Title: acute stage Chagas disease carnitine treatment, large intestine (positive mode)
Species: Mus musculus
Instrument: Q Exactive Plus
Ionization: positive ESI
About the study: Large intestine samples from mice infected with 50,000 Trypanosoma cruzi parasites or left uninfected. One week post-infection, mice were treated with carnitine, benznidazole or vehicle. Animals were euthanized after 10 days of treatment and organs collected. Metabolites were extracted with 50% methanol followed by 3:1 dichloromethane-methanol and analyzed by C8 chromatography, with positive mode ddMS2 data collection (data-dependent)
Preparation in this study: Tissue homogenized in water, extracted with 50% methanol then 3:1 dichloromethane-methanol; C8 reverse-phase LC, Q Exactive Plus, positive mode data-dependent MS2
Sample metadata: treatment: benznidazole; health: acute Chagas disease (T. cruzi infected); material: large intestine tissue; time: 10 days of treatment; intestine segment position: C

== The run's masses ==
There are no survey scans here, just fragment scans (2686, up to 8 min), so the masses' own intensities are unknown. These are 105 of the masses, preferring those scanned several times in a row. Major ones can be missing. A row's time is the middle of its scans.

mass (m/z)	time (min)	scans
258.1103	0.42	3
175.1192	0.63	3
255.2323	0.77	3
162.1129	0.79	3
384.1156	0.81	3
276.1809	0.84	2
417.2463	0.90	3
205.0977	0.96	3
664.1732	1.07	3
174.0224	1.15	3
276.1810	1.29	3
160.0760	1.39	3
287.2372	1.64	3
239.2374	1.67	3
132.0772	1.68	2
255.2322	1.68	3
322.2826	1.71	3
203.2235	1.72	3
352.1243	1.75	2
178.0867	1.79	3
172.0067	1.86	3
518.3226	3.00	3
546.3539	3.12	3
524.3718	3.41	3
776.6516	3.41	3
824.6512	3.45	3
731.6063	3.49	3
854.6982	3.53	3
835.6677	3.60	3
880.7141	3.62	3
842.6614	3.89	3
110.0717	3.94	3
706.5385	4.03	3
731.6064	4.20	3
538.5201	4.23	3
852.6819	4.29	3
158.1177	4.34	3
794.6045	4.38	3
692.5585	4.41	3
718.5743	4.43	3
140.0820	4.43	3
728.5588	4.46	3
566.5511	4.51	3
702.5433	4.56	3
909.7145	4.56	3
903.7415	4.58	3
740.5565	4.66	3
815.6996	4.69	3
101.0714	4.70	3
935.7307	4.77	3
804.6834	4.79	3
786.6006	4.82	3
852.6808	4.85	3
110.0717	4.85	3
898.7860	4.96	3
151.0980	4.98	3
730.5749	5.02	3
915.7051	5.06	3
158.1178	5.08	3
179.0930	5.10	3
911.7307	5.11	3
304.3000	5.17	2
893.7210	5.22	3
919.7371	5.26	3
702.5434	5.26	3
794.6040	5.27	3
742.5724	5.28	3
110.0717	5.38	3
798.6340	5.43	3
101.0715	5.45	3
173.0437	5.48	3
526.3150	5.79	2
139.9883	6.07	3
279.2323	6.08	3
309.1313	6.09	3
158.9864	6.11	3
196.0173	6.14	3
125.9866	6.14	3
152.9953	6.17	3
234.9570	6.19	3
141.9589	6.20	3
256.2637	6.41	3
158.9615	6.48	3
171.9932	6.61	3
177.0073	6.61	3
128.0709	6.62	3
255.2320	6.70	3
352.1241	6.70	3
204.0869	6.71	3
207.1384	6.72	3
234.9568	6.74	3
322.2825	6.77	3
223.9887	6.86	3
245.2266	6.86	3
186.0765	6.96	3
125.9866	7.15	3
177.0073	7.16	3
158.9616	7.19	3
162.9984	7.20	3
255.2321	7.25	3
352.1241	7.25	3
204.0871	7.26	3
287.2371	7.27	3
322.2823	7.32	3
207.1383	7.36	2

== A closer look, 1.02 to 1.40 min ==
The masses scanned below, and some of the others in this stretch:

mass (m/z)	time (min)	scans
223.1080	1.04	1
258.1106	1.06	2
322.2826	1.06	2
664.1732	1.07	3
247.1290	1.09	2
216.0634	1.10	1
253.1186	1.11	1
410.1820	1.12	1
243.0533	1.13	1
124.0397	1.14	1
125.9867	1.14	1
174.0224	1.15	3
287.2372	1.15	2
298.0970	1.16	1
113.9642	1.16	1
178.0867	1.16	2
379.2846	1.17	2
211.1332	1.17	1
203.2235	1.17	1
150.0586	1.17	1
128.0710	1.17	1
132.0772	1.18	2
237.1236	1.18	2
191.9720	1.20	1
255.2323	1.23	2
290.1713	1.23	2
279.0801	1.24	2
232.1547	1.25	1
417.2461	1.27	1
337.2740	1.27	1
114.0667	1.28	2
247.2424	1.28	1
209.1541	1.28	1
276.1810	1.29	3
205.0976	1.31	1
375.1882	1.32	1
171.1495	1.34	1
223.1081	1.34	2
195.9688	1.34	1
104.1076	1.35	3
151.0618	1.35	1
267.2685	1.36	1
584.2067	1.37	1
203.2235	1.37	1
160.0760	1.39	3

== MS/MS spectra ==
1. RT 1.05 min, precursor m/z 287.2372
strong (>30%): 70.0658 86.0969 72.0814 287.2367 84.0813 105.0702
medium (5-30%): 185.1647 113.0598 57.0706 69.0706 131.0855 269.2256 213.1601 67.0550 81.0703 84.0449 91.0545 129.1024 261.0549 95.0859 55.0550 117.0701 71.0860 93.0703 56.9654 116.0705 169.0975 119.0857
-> Fragments with one fitting formula: 131.0855 C10H11+, 119.0857 C9H11+, 117.0701 C9H9+, 105.0702 C8H9+, 95.0859 C7H11+, 93.0703 C7H9+, 91.0545 C7H7+, 86.0969 C5H12N+, 84.0813 C5H10N+, 84.0449 C4H6NO+, 81.0703 C6H9+, 72.0814 C4H10N+, 71.0860 C5H11+, 70.0658 C4H8N+, 69.0706 C5H9+, 67.0550 C5H7+, 57.0706 C4H9+, 55.0550 C4H7+. Possible markers: 86.0969 (leucine or isoleucine immonium), 84.0813 (lysine or pipecolate immonium), 70.0658 (proline immonium). Formula: undetermined. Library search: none.

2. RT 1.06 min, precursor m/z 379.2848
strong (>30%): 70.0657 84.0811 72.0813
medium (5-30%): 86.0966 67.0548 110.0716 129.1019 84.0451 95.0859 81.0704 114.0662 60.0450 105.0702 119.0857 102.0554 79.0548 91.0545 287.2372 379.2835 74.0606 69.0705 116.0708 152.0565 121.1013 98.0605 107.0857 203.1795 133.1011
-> Fragments with one fitting formula: 133.1011 C10H13+, 121.1013 C9H13+, 119.0857 C9H11+, 116.0708 C5H10NO2+, 114.0662 C4H8N3O+, 110.0716 C5H8N3+, 107.0857 C8H11+, 105.0702 C8H9+, 102.0554 C4H8NO2+, 98.0605 C5H8NO+, 95.0859 C7H11+, 91.0545 C7H7+, 86.0966 C5H12N+, 84.0811 C5H10N+, 84.0451 C4H6NO+, 81.0704 C6H9+, 79.0548 C6H7+, 74.0606 C3H8NO+, 72.0813 C4H10N+, 70.0657 C4H8N+, 69.0705 C5H9+, 67.0548 C5H7+, 60.0450 C2H6NO+. Possible markers: 110.0716 (histidine immonium), 91.0545 (benzyl or tropylium), 86.0966 (leucine or isoleucine immonium). Formula: undetermined. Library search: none.

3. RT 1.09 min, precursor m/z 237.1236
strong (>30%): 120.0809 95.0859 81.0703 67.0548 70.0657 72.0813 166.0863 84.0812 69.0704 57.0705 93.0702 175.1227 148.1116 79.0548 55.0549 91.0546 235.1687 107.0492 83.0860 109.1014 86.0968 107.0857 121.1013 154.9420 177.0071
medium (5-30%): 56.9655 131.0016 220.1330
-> Tentative composition C12H17N2O3+.
Fragment ions: 55.0549 = C4H7+ | 57.0705 = C4H9+ | 67.0548 = C5H7+ | 69.0704 = C5H9+ | 70.0657 = C4H8N+ | 72.0813 = C4H10N+ | 79.0548 = C6H7+ | 81.0703 = C6H9+ | 83.0860 = C6H11+ | 84.0812 = C5H10N+ | 86.0968 = C5H12N+ | 91.0546 = C7H7+ | 93.0702 = C7H9+ | 95.0859 = C7H11+ | 107.0492 = C7H7O+ | 107.0857 = C8H11+ | 109.1014 = C8H13+ | 120.0809 = C8H10N+ | 121.1013 = C9H13+ | 148.1116 = C10H14N+ | 166.0863 = C9H12NO2+ | 175.1227 = C11H15N2+
Possible structures for C12H16N2O3 [M+H]+ (probability): 0.35 Hexobarbital, CN1C(=O)NC(=O)C(C)(C2=CCCCC2)C1=O | 0.16 Cyclobarbital, CCC1(C2=CCCCC2)C(=O)NC(=O)NC1=O | 0.05 11-propan-2-yl-2,4-diazaspiro[5.5]undec-8-ene-1,3,5-trione, CC(C)C1CC=CCC12C(=O)NC(=O)NC2=O | 0.44 other

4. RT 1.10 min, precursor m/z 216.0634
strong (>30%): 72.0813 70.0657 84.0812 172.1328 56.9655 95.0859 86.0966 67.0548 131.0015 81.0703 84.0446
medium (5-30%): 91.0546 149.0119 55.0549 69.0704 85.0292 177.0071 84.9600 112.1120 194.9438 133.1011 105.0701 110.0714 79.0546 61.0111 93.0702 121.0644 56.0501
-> Tentatively glycerol-3-phosphoethanolamine, NCCOP(=O)(O)OCC(O)CO (C5H14NO6P, [M+H]+). This spectrum alone may not be enough to confirm it.
Fragment ions: 55.0549 = C4H7+ | 56.0501 = C3H6N+ | 67.0548 = C5H7+ | 69.0704 = C5H9+ | 70.0657 = C4H8N+ | 72.0813 = C4H10N+ | 84.0446 = C4H6NO+ | 84.0812 = C5H10N+ | 85.0292 = C4H5O2+ | 86.0966 = C5H12N+
Possible structures for C5H14NO6P [M+H]+ (probability): 0.60 glycerol-3-phosphoethanolamine, NCCOP(=O)(O)OCC(O)CO | 0.40 other

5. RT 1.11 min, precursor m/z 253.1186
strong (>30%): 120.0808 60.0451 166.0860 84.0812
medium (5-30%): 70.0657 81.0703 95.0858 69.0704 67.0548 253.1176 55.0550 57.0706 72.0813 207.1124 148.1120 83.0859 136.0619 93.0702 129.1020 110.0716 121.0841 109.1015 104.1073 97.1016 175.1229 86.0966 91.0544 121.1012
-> Likely Ser-phe, NC(CO)C(=O)NC(Cc1ccccc1)C(=O)O or a close isomer (C12H16N2O4, [M+H]+). Class: Carboxylic acids and derivatives.
Fragment ions: 55.0550 = C4H7+ | 57.0706 = C4H9+ | 60.0451 = C2H6NO+ | 67.0548 = C5H7+ | 69.0704 = C5H9+ | 70.0657 = C4H8N+ | 72.0813 = C4H10N+ | 81.0703 = C6H9+ | 83.0859 = C6H11+ | 84.0812 = C5H10N+ | 86.0966 = C5H12N+ | 91.0544 = C7H7+ | 93.0702 = C7H9+ | 95.0858 = C7H11+ | 97.1016 = C7H13+ | 109.1015 = C8H13+ | 120.0808 = C8H10N+ | 121.1012 = C9H13+ | 129.1020 = C6H13N2O+ | 148.1120 = C10H14N+ | 166.0860 = C9H12NO2+ | 175.1229 = C11H15N2+ | 207.1124 = C11H15N2O2+ | 253.1176 = precursor

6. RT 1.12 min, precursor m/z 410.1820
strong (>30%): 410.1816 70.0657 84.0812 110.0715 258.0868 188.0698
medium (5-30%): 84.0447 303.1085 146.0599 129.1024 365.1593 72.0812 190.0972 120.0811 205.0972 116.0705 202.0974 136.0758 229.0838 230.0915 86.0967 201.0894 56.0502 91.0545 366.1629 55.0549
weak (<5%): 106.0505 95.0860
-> Fragments with one fitting formula: 129.1024 C6H13N2O+, 120.0811 C8H10N+, 116.0705 C5H10NO2+, 110.0715 C5H8N3+, 91.0545 C7H7+, 86.0967 C5H12N+, 84.0812 C5H10N+, 84.0447 C4H6NO+, 72.0812 C4H10N+, 70.0657 C4H8N+, 56.0502 C3H6N+, 55.0549 C4H7+. Possible markers: 120.0811 (phenylalanine immonium), 110.0715 (histidine immonium), 84.0812 (lysine or pipecolate immonium). Formula: undetermined. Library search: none.

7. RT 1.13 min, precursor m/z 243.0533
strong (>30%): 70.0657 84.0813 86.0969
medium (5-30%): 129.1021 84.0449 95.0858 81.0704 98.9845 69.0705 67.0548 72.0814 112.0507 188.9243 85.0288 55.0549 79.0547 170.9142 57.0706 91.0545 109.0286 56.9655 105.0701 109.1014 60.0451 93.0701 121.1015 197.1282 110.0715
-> Tentative composition C11H12KN2O2+. This ion alone may not settle the call.
Fragment ions: 55.0549 = C4H7+ | 57.0706 = C4H9+ | 60.0451 = C2H6NO+ | 67.0548 = C5H7+ | 69.0705 = C5H9+ | 70.0657 = C4H8N+ | 79.0547 = C6H7+ | 81.0704 = C6H9+ | 84.0449 = C4H6NO+ | 84.0813 = C5H10N+ | 85.0288 = C4H5O2+ | 91.0545 = C7H7+ | 93.0701 = C7H9+ | 95.0858 = C7H11+ | 98.9845 = C2H4KO2+ | 105.0701 = C8H9+ | 109.0286 = C6H5O2+

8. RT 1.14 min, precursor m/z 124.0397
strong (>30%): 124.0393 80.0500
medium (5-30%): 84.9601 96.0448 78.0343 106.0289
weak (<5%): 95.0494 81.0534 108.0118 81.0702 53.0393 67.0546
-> Likely nicotinic acid, O=C(O)c1cccnc1 or a close isomer (C6H5NO2, [M+H]+). Class: Pyridines and derivatives.
Fragment ions: 78.0343 = C5H4N+ | 80.0500 = C5H6N+ | 96.0448 = C5H6NO+ | 106.0289 = C6H4NO+ | 124.0393 = precursor
Possible structures for C6H5NO2 [M+H]+ (probability): 0.46 nicotinic acid, O=C(O)c1cccnc1 | 0.54 other

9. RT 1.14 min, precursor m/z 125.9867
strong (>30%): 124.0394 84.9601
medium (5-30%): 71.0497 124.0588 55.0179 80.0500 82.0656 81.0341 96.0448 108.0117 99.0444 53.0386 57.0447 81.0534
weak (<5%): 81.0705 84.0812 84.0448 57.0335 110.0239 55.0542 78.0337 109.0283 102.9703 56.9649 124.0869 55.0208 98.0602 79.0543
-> Formula: undetermined. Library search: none.

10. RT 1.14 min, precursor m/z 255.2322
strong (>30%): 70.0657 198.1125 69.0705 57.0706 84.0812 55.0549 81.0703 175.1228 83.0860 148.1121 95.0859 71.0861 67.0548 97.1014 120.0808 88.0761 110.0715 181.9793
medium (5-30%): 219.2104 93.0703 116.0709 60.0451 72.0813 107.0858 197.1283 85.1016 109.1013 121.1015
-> Precursor loses 2 H2O to 219.2104. Fragments with one fitting formula: 109.1013 C8H13+, 97.1014 C7H13+, 95.0859 C7H11+, 85.1016 C6H13+, 83.0860 C6H11+, 81.0703 C6H9+, 71.0861 C5H11+, 69.0705 C5H9+, 67.0548 C5H7+, 57.0706 C4H9+, 55.0549 C4H7+. Formula: undetermined. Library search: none.

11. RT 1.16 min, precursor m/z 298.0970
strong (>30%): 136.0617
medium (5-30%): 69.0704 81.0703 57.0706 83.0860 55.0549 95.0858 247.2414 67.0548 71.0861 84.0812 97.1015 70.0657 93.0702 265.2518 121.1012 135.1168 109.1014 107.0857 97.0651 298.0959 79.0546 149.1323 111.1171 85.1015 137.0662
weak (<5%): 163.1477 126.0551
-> [M+H]+ of C11H15N5O3S, probably 5'-methylthioadenosine, CSCC1OC(n2cnc3c(N)ncnc32)C(O)C1O. Class: 5'-deoxyribonucleosides.
Fragment ions: 55.0549 = C4H7+ | 57.0706 = C4H9+ | 67.0548 = C5H7+ | 69.0704 = C5H9+ | 70.0657 = C4H8N+ | 71.0861 = C5H11+ | 79.0546 = C6H7+ | 81.0703 = C6H9+ | 83.0860 = C6H11+ | 84.0812 = C5H10N+ | 85.1015 = C6H13+ | 93.0702 = C7H9+ | 95.0858 = C7H11+ | 97.0651 = C6H9O+ | 97.1015 = C7H13+ | 107.0857 = C8H11+ | 109.1014 = C8H13+ | 111.1171 = C8H15+ | 126.0551 = C6H8NO2+ | 136.0617 = C5H6N5+ protonated adenine | 298.0959 = precursor
Possible structures for C11H15N5O3S [M+H]+ (probability): 0.80 5'-methylthioadenosine, CSCC1OC(n2cnc3c(N)ncnc32)C(O)C1O | 0.20 other

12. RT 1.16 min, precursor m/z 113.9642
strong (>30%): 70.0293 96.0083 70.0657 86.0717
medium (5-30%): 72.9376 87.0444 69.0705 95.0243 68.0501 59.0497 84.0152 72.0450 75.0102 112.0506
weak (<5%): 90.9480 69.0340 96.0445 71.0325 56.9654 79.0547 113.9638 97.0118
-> Formula: undetermined. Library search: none.

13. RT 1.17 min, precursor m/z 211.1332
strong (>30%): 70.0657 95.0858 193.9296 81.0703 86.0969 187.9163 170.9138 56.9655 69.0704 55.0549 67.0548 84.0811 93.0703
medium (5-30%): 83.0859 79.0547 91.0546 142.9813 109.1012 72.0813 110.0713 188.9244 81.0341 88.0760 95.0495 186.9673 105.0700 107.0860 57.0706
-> Fragments with one fitting formula: 109.1012 C8H13+, 107.0860 C8H11+, 105.0700 C8H9+, 95.0858 C7H11+, 95.0495 C6H7O+, 93.0703 C7H9+, 91.0546 C7H7+, 88.0760 C4H10NO+, 86.0969 C5H12N+, 83.0859 C6H11+, 81.0703 C6H9+, 81.0341 C5H5O+, 79.0547 C6H7+, 72.0813 C4H10N+, 69.0704 C5H9+, 67.0548 C5H7+, 57.0706 C4H9+, 55.0549 C4H7+. Possible markers: 91.0546 (benzyl or tropylium), 86.0969 (leucine or isoleucine immonium). Formula: undetermined. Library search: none.

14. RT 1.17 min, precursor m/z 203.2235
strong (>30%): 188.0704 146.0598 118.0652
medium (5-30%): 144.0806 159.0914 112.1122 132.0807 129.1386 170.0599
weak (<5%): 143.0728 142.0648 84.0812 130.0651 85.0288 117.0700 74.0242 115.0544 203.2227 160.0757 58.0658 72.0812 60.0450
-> The ion is C10H27N4+. Some main peaks are unassigned, so the spectrum may be mixed.

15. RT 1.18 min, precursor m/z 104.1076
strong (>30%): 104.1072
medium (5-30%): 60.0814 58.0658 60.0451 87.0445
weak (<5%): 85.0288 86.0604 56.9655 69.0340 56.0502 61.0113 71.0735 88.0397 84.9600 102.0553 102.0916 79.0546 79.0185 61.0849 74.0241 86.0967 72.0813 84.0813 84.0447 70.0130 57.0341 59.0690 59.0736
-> Tentative composition C5H14NO+.
Fragment ions: 56.0502 = C3H6N+ | 58.0658 = C3H8N+ | 60.0451 = C2H6NO+ | 60.0814 = C3H10N+ | 72.0813 = C4H10N+ | 86.0967 = C5H12N+ | 104.1072 = precursor

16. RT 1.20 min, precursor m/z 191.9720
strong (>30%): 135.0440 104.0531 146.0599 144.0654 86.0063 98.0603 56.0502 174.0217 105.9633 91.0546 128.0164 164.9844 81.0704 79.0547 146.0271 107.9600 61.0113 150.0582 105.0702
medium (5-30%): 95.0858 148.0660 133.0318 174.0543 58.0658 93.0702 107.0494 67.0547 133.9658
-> Formula: undetermined. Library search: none.

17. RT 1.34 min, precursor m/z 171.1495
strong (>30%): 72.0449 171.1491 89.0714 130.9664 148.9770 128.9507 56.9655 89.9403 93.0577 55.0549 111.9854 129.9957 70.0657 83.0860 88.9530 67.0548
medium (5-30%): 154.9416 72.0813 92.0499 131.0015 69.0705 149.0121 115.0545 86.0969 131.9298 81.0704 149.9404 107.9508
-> Likely formula C9H18N2O ([M+H]+, ion C9H19N2O+).

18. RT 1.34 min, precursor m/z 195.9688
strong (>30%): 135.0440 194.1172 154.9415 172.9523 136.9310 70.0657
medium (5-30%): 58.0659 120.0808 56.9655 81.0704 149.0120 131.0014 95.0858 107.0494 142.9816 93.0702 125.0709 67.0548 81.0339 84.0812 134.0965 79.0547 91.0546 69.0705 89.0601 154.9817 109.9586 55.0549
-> Formula: undetermined. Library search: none.

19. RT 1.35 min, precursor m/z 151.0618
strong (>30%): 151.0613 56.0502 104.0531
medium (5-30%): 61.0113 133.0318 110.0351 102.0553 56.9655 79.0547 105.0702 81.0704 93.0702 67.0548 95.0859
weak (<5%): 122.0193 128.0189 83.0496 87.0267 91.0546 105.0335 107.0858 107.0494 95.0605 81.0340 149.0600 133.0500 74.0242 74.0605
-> The ion is C6H7N4O+.

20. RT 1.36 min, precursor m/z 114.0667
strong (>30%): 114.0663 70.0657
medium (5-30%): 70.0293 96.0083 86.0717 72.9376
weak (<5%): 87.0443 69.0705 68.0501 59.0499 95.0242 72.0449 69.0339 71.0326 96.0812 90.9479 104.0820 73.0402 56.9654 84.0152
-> Tentative composition C4H8N3O+.

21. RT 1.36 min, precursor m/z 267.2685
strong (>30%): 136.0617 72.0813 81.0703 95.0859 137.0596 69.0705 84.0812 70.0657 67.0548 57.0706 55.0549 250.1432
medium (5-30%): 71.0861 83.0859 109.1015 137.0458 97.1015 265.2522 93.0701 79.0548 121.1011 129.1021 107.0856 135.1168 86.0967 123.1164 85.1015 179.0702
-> Fragments with one fitting formula: 123.1164 C9H15+, 109.1015 C8H13+, 97.1015 C7H13+, 95.0859 C7H11+, 85.1015 C6H13+, 83.0859 C6H11+, 81.0703 C6H9+, 71.0861 C5H11+, 69.0705 C5H9+, 67.0548 C5H7+, 57.0706 C4H9+, 55.0549 C4H7+. Formula: undetermined. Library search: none.

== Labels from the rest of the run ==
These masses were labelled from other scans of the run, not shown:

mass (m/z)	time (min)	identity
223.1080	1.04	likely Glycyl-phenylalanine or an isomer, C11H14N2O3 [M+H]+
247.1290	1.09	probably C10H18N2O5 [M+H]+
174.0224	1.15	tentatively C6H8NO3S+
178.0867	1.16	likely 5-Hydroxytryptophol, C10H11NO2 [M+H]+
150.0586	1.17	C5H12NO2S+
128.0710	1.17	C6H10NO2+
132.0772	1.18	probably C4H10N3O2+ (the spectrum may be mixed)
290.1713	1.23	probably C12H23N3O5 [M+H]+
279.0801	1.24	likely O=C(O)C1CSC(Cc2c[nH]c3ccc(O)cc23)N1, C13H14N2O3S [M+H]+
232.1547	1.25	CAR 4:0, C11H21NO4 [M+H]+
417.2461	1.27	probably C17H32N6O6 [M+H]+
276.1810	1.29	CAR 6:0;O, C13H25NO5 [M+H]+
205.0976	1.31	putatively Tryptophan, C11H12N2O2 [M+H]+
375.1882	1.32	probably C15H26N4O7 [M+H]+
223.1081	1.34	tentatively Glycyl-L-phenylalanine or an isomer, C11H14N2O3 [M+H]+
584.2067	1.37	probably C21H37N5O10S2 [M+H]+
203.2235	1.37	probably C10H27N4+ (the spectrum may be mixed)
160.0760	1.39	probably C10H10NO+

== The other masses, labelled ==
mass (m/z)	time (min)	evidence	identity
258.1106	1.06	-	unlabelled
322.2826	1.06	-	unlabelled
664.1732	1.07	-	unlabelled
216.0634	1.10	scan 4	tentatively glycerol-3-phosphoethanolamine, C5H14NO6P [M+H]+
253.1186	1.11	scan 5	likely Ser-phe or an isomer, C12H16N2O4 [M+H]+
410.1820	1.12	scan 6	unlabelled
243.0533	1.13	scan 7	tentatively C11H12KN2O2+
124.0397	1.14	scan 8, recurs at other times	likely nicotinic acid or an isomer, C6H5NO2 [M+H]+ (perhaps background, or a peak's tail)
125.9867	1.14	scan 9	unlabelled
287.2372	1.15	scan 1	unlabelled
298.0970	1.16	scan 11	likely 5'-methylthioadenosine, C11H15N5O3S [M+H]+
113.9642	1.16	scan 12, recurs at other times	unlabelled (perhaps background, or a peak's tail)
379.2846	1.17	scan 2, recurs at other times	unlabelled (perhaps background, or a peak's tail)
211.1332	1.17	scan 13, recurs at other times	unlabelled (perhaps background, or a peak's tail)
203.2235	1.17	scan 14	probably C10H27N4+ (the spectrum may be mixed)
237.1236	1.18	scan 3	tentatively C12H17N2O3+
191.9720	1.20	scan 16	unlabelled
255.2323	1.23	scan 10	unlabelled
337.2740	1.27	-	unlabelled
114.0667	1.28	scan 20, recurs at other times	tentatively C4H8N3O+ (perhaps background, or a peak's tail)
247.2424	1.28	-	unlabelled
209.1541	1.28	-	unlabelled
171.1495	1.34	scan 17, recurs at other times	probably C9H18N2O [M+H]+ (perhaps background, or a peak's tail)
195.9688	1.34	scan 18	unlabelled
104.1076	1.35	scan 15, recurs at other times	tentatively C5H14NO+ (perhaps background, or a peak's tail)
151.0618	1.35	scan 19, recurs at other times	probably C6H7N4O+ (perhaps background, or a peak's tail)
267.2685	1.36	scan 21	unlabelled